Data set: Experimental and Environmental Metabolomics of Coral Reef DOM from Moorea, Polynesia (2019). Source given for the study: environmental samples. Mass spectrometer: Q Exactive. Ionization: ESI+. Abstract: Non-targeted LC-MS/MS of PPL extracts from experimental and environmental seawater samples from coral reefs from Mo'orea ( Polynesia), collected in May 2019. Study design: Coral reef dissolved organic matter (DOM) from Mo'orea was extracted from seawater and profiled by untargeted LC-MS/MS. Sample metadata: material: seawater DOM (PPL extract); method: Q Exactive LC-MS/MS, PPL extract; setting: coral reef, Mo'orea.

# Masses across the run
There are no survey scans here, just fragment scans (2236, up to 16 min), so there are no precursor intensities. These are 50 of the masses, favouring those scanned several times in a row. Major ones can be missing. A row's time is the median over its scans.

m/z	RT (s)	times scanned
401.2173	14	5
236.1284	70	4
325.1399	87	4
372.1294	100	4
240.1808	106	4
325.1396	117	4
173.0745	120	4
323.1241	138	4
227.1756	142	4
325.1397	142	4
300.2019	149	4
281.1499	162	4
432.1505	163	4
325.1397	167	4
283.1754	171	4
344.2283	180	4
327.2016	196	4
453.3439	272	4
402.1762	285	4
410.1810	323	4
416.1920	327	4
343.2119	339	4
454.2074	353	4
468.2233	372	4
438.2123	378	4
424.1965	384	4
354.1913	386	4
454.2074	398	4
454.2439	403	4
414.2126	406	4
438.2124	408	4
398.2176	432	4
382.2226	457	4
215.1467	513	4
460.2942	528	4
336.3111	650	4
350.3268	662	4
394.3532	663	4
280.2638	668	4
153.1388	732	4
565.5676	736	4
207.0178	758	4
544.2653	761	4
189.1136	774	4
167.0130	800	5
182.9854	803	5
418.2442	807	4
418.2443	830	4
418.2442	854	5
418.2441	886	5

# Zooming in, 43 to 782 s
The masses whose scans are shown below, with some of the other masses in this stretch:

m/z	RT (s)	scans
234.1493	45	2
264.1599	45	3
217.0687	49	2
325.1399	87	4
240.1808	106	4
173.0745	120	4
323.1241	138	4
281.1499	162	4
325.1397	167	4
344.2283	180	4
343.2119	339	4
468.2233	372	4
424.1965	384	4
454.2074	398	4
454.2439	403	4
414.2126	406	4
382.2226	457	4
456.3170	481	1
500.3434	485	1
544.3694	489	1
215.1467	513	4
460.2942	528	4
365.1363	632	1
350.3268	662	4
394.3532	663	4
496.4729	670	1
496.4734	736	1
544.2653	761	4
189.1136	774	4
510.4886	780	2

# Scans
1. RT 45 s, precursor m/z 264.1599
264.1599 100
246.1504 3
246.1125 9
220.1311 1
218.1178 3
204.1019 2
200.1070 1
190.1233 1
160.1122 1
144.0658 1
The ion is C15H22NO3+.

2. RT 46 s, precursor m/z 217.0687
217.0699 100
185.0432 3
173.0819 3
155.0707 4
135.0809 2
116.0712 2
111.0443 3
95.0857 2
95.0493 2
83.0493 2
Likely formula C7H14O6 ([M+Na]+, ion C7H14NaO6+). This scan alone may not settle the call.
Peak assignments: m/z 83.0493 C5H7O+ | m/z 95.0493 C6H7O+ | m/z 111.0443 C6H7O2+ | m/z 185.0432 C6H10NaO5+ | m/z 217.0699 C7H14NaO6+ (precursor)

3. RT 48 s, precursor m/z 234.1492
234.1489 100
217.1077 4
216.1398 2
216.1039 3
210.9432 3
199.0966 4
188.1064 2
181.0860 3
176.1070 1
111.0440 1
Tentative composition C14H20NO2+. This scan alone may not settle the call.

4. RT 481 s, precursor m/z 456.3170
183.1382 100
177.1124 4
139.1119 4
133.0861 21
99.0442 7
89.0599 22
Likely formula C21H42O9 ([M+NH4]+, ion C21H46NO9+). Class: Fatty Acyls.
Peak assignments: m/z 89.0599 C4H9O2+ | m/z 99.0442 C5H7O2+ | m/z 133.0861 C6H13O3+ | m/z 139.1119 C9H15O+ | m/z 183.1382 C11H19O2+

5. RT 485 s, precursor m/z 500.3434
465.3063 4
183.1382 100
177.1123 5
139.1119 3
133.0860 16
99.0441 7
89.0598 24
Likely formula C23H46O10 ([M+NH4]+, ion C23H50NO10+).
Peak assignments: m/z 89.0598 C4H9O2+ | m/z 99.0441 C5H7O2+ | m/z 133.0860 C6H13O3+ | m/z 177.1123 C8H17O4+ | m/z 183.1382 C11H19O2+

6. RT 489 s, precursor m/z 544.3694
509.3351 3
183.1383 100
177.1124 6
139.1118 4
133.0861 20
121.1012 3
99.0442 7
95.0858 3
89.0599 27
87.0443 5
Likely formula C25H50O11 ([M+NH4]+, ion C25H54NO11+).
Peak assignments: m/z 87.0443 C4H7O2+ | m/z 89.0599 C4H9O2+ | m/z 99.0442 C5H7O2+ | m/z 133.0861 C6H13O3+ | m/z 177.1124 C8H17O4+ | m/z 183.1383 C11H19O2+

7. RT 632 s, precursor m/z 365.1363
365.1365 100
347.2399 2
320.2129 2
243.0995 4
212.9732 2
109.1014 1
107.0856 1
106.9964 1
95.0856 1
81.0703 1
Likely formula C20H22O5 ([M+Na]+, ion C20H22NaO5+).
Peak assignments: m/z 81.0703 C6H9+ | m/z 95.0856 C7H11+ | m/z 107.0856 C8H11+ | m/z 109.1014 C8H13+ | m/z 243.0995 C13H16NaO3+ | m/z 365.1365 C20H22NaO5+ (precursor)

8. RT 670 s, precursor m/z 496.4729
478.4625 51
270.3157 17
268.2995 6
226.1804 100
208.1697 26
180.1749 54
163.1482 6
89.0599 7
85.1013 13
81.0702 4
Likely formula C31H61NO3 ([M+H]+, ion C31H62NO3+). Class: Fatty Acyls.
Peak assignments: m/z 81.0702 C6H9+ | m/z 85.1013 C6H13+ | m/z 163.1482 C12H19+ | m/z 180.1749 C12H22N+ | m/z 208.1697 C13H22NO+ | m/z 226.1804 C13H24NO2+ | m/z 268.2995 C18H38N+ | m/z 270.3157 C18H40N+ | m/z 478.4625 C31H60NO2+
Structure candidates for C31H61NO3 [M+H]+, most likely first: CCCCCCCCCCCCCCCCCCNC(=O)CCCCCCCCCCCC(=O)O (in silico) 0.22 | not listed 0.78

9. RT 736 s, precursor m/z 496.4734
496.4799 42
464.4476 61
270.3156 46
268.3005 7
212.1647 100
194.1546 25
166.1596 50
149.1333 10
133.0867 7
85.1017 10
Likely formula C31H61NO3 ([M+H]+, ion C31H62NO3+). Class: Fatty Acyls.
Peak assignments: m/z 85.1017 C6H13+ | m/z 149.1333 C11H17+ | m/z 166.1596 C11H20N+ | m/z 194.1546 C12H20NO+ | m/z 212.1647 C12H22NO2+ | m/z 268.3005 C18H38N+ | m/z 270.3156 C18H40N+ | m/z 464.4476 C30H58NO2+
Structure candidates for C31H61NO3 [M+H]+, most likely first: methyl 12-(16-methylheptadecylamino)-12-oxododecanoate, COC(=O)CCCCCCCCCCC(=O)NCCCCCCCCCCCCCCCC(C)C 0.29 | not listed 0.71

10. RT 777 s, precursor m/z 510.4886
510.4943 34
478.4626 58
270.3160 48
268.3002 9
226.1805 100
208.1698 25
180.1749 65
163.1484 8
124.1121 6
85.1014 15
The ion is C32H64NO3+. Class: Fatty Acyls.
Peak assignments: m/z 85.1014 C6H13+ | m/z 124.1121 C8H14N+ | m/z 163.1484 C12H19+ | m/z 180.1749 C12H22N+ | m/z 208.1698 C13H22NO+ | m/z 226.1805 C13H24NO2+ | m/z 268.3002 C18H38N+ | m/z 270.3160 C18H40N+ | m/z 478.4626 C31H60NO2+ | m/z 510.4943 C32H64NO3+ (precursor)

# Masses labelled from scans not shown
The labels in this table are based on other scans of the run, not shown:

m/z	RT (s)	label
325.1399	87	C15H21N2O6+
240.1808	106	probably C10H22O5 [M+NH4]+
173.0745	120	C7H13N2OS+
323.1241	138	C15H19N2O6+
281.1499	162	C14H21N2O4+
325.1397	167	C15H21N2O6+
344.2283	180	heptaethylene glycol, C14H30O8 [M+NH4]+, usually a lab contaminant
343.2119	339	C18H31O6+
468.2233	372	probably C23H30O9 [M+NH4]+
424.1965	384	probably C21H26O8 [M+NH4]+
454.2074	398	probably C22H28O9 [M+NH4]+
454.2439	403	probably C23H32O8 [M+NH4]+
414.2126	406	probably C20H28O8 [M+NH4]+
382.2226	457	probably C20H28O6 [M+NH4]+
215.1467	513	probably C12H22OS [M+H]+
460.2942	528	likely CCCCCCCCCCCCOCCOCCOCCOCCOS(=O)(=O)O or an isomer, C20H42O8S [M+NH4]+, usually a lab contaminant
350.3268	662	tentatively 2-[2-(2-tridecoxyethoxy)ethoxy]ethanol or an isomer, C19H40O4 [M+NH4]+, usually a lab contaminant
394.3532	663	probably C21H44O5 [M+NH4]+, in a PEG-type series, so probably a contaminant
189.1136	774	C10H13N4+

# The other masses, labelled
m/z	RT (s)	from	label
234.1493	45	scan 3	tentatively C14H20NO2+
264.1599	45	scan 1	probably C15H22NO3+
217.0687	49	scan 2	probably C7H14O6 [M+Na]+
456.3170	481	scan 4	probably C21H42O9 [M+NH4]+
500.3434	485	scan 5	probably C23H46O10 [M+NH4]+
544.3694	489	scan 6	probably C25H50O11 [M+NH4]+
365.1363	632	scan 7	probably C20H22O5 [M+Na]+
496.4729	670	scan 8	probably C31H61NO3 [M+H]+
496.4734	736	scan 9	probably C31H61NO3 [M+H]+
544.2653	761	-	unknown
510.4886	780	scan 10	C32H64NO3+